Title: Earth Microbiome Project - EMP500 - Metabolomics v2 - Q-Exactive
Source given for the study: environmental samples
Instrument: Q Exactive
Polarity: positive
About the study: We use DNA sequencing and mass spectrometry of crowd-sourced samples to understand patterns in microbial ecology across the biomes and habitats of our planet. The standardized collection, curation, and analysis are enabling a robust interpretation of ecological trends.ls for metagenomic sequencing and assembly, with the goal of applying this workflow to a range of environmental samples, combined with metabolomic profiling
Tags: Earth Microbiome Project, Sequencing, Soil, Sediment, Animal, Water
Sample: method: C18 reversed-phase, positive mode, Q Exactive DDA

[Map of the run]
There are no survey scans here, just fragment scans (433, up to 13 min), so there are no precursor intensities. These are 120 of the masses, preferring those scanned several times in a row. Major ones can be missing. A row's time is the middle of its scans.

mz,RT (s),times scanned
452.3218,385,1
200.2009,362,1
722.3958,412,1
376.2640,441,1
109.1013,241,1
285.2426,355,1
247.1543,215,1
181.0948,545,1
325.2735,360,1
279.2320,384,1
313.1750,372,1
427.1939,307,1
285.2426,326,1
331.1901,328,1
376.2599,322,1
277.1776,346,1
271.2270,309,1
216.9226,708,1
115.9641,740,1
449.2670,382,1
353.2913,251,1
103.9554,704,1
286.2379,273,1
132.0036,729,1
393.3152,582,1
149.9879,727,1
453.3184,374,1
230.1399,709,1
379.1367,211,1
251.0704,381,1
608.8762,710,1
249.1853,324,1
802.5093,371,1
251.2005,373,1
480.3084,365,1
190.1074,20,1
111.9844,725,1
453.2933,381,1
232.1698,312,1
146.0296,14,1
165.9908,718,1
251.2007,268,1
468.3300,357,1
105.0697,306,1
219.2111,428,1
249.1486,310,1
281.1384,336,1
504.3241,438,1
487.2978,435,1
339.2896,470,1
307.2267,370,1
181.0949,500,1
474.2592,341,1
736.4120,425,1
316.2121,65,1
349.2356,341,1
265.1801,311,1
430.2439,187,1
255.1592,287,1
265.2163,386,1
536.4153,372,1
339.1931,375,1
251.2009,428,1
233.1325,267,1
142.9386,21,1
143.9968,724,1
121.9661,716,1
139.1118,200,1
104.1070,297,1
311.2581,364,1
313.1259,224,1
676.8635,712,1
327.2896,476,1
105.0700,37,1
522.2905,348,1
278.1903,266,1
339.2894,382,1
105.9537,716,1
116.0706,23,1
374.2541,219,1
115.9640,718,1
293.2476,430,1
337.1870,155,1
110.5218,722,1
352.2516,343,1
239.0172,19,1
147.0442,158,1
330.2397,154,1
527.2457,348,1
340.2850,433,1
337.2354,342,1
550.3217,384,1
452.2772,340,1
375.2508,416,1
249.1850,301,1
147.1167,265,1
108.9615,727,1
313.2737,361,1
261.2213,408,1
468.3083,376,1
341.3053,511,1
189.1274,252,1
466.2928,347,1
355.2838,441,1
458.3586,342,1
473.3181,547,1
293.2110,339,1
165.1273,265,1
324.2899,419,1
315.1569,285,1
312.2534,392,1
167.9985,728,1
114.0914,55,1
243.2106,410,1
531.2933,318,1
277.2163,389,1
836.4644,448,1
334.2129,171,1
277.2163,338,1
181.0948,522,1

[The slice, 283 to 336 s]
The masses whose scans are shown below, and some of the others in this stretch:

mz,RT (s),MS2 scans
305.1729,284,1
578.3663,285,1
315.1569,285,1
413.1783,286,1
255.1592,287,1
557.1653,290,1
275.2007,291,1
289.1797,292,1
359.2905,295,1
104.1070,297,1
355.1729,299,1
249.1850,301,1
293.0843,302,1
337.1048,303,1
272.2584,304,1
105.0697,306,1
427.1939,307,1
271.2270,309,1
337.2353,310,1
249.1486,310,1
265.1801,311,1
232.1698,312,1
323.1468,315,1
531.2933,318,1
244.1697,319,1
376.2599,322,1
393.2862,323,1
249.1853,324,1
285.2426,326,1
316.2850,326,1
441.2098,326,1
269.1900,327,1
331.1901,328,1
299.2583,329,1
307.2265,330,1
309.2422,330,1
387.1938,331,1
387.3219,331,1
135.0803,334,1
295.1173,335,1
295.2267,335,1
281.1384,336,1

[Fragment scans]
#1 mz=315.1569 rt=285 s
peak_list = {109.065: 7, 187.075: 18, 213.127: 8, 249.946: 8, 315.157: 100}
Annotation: Ion formula probably C17H24NaO4+. (p = 0.84).
Peaks: 109.065 C7H9O+; 187.075 C12H11O2+; 315.157 C17H24NaO4+ (precursor)

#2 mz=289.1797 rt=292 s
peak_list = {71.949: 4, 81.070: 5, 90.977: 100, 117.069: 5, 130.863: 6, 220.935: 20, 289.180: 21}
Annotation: The ion is C18H25O3+. This scan alone may not settle the call. Some main peaks are unassigned, so the spectrum may be mixed.

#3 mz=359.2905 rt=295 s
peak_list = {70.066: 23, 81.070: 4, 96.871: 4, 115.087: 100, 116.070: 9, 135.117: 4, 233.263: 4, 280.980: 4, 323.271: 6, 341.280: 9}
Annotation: [M+H]+ of C19H38N2O4; probably 3-hydroxytetradecanoyl ornithine, CCCCCCCCCCCC(O)CC(=O)NC(CCCN)C(=O)O or a near isomer. (p = 0.83). Class: Carboxylic acids and derivatives.
Peaks: 70.066 C4H8N+; 115.087 C5H11N2O+; 116.070 C5H10NO2+; 135.117 C10H15+; 341.280 C19H37N2O3+ (H2O lost)

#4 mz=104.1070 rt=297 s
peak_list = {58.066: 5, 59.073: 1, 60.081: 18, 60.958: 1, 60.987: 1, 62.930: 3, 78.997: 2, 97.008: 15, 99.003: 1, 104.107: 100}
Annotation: [M]+ of C5H14NO; probably Choline, C[N+](C)(C)CCO or a near isomer. (p = 0.75). Class: Organonitrogen compounds.
Chance of each structure for C5H14NO [M]+: Choline, C[N+](C)(C)CCO (47%); other (53%)
Peaks: 58.066 C3H8N+ (C2H6O lost); 60.081 C3H10N+ (C2H4O lost); 104.107 C5H14NO+ (precursor)

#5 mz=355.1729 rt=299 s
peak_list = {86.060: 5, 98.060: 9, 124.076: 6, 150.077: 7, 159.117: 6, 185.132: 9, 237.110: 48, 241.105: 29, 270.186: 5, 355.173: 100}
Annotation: C16H28NaO7+; most likely C16H28O7 as [M+Na]+. No structure assigned. (p = 0.77).
Chance of each structure for C16H28O7 [M+Na]+: COC(=O)C(OC(=O)C(OC(=O)C(O)C(C)C)C(C)C)C(C)C (18%); other (82%)
Peaks: 159.117 C12H15+; 185.132 C14H17+; 237.110 C11H18NaO4+; 241.105 C10H18NaO5+; 355.173 C16H28NaO7+ (precursor)

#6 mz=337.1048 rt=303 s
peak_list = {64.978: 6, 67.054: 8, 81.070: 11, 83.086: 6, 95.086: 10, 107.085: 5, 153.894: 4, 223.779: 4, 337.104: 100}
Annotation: Ion formula probably C18H18NaO5+. This scan alone may not settle the call. (p = 0.79).
Peaks: 67.054 C5H7+; 81.070 C6H9+; 83.086 C6H11+; 95.086 C7H11+; 107.085 C8H11+; 337.104 C18H18NaO5+ (precursor)

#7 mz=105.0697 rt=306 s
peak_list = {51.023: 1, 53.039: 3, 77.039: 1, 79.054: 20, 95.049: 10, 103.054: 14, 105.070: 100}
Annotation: The ion is C8H9+.

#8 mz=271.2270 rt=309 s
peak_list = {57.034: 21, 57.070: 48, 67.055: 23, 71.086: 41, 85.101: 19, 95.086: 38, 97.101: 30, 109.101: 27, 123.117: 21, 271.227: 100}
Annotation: Probably MG 13:0, C16H32O4, as [M+H-H2O]+. (p = 0.87).
Peaks: 57.034 C3H5O+; 57.070 C4H9+; 67.055 C5H7+; 71.086 C5H11+; 85.101 C6H13+; 95.086 C7H11+; 97.101 C7H13+; 109.101 C8H13+; 123.117 C9H15+; 271.227 C16H31O3+ (precursor)

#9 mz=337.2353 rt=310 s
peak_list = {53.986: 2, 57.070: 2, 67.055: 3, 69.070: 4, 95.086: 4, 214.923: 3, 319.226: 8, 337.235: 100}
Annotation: Ion formula probably C18H34NaO4+. (p = 0.82).
Peaks: 57.070 C4H9+; 67.055 C5H7+; 69.070 C5H9+; 95.086 C7H11+; 337.235 C18H34NaO4+ (precursor)

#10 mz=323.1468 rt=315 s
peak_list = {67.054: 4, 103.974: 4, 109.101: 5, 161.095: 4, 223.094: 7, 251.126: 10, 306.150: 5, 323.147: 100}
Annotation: Ion formula probably C15H24NaO6+. (p = 0.72).
Peaks: 67.054 C5H7+; 109.101 C8H13+; 161.095 C11H13O+; 223.094 C10H16NaO4+; 251.126 C12H20NaO4+ (C3H4O2 lost); 323.147 C15H24NaO6+ (precursor)

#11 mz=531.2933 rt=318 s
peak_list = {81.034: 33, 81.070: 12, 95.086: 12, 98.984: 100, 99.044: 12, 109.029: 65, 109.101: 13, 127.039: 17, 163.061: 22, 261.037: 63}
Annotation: Ranked ion formulas (unconfirmed): C28H44NaO8+, score 0.60. Top candidate: [M+Na]+ of C28H44O8. If C28H44NaO8+: fragment formulas: 261.037 C11H10NaO6+, 163.061 C6H11O5+, 127.039 C6H7O3+, 109.101 C8H13+, 109.029 C6H5O2+, 99.044 C5H7O2+, 95.086 C7H11+, 81.070 C6H9+, 81.034 C5H5O+.

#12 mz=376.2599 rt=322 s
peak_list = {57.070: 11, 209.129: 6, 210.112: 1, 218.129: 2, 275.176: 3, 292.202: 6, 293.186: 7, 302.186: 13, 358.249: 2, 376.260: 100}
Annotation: [M+H]+ of C21H33N3O3, probably CC(C)(C)C(=O)Nc1cc(NC(=O)C(C)(C)C)cc(NC(=O)C(C)(C)C)c1. (p = 0.75). Class: Benzene and substituted derivatives.
Chance of each structure for C21H33N3O3 [M+H]+: CC(C)(C)C(=O)Nc1cc(NC(=O)C(C)(C)C)cc(NC(=O)C(C)(C)C)c1 (75%); other (25%)
Peaks: 57.070 C4H9+; 209.129 C11H17N2O2+; 210.112 C11H16NO3+; 218.129 C12H16N3O+; 275.176 C16H23N2O2+; 292.202 C16H26N3O2+ (C5H8O lost); 293.186 C16H25N2O3+ (C5H9N lost); 302.186 C17H24N3O2+ (C4H10O lost); 358.249 C21H32N3O2+ (H2O lost); 376.260 C21H34N3O3+ (precursor)

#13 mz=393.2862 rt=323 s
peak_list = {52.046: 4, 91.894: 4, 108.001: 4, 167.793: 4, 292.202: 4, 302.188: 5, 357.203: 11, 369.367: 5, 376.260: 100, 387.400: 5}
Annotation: Elutes with scan 12, and the two masses fit one molecule, C21H33N3O3, as [M+H]+ there and [M+NH4]+ here. So this ion is probably C21H37N4O3+.
Peaks: 292.202 C16H26N3O2+; 376.260 C21H34N3O3+ (NH3 lost)

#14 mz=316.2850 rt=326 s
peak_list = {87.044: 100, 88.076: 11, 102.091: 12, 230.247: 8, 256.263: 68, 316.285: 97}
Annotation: [M+H]+ of C18H37NO3; a weak lead is 2-[dodecyl(2-hydroxyethyl)amino]ethyl acetate, CCCCCCCCCCCCN(CCO)CCOC(C)=O or something close to it. (p = 0.51).
Chance of each structure for C18H37NO3 [M+H]+: 2-[dodecyl(2-hydroxyethyl)amino]ethyl acetate, CCCCCCCCCCCCN(CCO)CCOC(C)=O (35%); other (65%)
Peaks: 87.044 C4H7O2+; 88.076 C4H10NO+; 102.091 C5H12NO+; 230.247 C14H32NO+ (C4H6O2 lost); 256.263 C16H34NO+ (C2H4O2 lost); 316.285 C18H38NO3+ (precursor)

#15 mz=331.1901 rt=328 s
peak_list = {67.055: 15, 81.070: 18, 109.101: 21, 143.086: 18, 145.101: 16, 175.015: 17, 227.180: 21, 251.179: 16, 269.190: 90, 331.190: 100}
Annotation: Ion formula probably C20H27O4+. (p = 0.54).
Peaks: 67.055 C5H7+; 81.070 C6H9+; 109.101 C8H13+; 143.086 C11H11+; 145.101 C11H13+; 227.180 C17H23+; 251.179 C19H23+ (CH4O4 lost); 269.190 C19H25O+ (CH2O3 lost); 331.190 C20H27O4+ (precursor)

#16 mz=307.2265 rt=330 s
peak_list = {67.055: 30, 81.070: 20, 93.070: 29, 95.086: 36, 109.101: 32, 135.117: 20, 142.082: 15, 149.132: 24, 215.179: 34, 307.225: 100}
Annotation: A weak lead: MG 16:3, C19H32O4, [M+H-H2O]+. (p = 0.62).
Peaks: 67.055 C5H7+; 81.070 C6H9+; 93.070 C7H9+; 95.086 C7H11+; 109.101 C8H13+; 135.117 C10H15+; 149.132 C11H17+; 215.179 C16H23+ (C3H8O3 lost); 307.225 C19H31O3+ (precursor)

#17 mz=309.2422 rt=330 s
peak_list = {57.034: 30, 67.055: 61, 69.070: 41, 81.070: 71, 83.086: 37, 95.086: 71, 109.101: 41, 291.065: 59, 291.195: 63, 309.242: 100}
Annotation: A weak lead: MG 16:2, C19H34O4, [M+H-H2O]+. (p = 0.55).
Peaks: 57.034 C3H5O+; 67.055 C5H7+; 69.070 C5H9+; 81.070 C6H9+; 83.086 C6H11+; 95.086 C7H11+; 109.101 C8H13+; 309.242 C19H33O3+ (precursor)

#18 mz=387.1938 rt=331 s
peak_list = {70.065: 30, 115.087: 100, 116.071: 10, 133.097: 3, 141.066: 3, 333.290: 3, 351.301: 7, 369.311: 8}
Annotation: Ranked ion formulas (unconfirmed): C18H31N2O5S+, score 0.10. By mass alone: 116.071 C5H10NO2+, 115.087 C5H11N2O+, 70.065 C4H8N+.

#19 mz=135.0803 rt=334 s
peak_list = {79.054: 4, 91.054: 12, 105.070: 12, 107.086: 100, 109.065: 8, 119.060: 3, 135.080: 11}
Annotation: C9H11O+; most likely C9H10O as [M+H]+. No structure assigned. (p = 0.88). Class: Benzene and substituted derivatives.
Chance of each structure for C9H10O [M+H]+: 3,4-Dimethylbenzaldehyde, Cc1ccc(C=O)cc1C (15%); 2,4-Dimethylbenzaldehyde, Cc1ccc(C=O)c(C)c1 (7%); 3,5-Dimethylbenzaldehyde, Cc1cc(C)cc(C=O)c1 (4%); other (74%)
Peaks: 91.054 C7H7+ (C2H4O lost); 105.070 C8H9+ (CH2O lost); 107.086 C8H11+ (CO lost); 109.065 C7H9O+ (C2H2 lost); 135.080 C9H11O+ (precursor)

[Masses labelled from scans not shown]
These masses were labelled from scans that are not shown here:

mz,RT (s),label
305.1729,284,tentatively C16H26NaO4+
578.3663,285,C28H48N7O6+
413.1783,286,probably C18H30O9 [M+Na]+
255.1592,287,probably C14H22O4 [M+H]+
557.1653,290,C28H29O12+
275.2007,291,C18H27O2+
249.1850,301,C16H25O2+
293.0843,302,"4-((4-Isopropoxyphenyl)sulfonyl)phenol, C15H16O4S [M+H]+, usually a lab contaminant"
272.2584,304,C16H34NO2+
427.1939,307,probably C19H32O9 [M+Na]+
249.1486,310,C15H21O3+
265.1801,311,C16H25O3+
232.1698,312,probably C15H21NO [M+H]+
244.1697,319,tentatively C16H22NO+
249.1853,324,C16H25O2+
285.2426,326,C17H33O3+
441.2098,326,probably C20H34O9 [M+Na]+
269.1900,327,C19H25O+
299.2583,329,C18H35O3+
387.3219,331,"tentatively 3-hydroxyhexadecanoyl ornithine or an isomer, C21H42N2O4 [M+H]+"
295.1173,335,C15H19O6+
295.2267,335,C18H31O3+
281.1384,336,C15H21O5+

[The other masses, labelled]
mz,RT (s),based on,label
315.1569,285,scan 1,tentatively C17H24NaO4+
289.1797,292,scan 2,probably C18H25O3+ (the spectrum may be mixed)
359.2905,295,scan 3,"likely 3-hydroxytetradecanoyl ornithine or an isomer, C19H38N2O4 [M+H]+"
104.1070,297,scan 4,"likely Choline or an isomer, C5H14NO [M]+"
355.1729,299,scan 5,probably C16H28O7 [M+Na]+
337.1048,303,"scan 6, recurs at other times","tentatively C18H18NaO5+ (perhaps background, or a peak's tail)"
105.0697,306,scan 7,probably C8H9+
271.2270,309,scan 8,"likely MG 13:0, C16H32O4 [M+H-H2O]+, often an added standard"
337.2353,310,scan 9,tentatively C18H34NaO4+
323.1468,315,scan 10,tentatively C15H24NaO6+
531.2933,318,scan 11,not assigned
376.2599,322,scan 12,"likely CC(C)(C)C(=O)Nc1cc(NC(=O)C(C)(C)C)cc(NC(=O)C(C)(C)C)c1, C21H33N3O3 [M+H]+, usually a lab contaminant"
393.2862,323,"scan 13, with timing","probably [M+NH4]+ of the molecule that gives 376.2599 (C21H33N3O3), usually a lab contaminant"
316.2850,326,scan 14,"tentatively 2-[dodecyl(2-hydroxyethyl)amino]ethyl acetate or an isomer, C18H37NO3 [M+H]+, usually a lab contaminant"
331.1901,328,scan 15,tentatively C20H27O4+
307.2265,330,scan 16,"tentatively MG 16:3, C19H32O4 [M+H-H2O]+"
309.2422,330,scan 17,"tentatively MG 16:2, C19H34O4 [M+H-H2O]+"
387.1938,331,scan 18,not assigned
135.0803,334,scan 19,probably C9H10O [M+H]+

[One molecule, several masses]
- At 322 s, 2 masses probably come from one molecule, likely CC(C)(C)C(=O)Nc1cc(NC(=O)C(C)(C)C)cc(NC(=O)C(C)(C)C)c1 (C21H33N3O3), usually a lab contaminant: 376.2599 [M+H]+ and 393.2862 [M+NH4]+.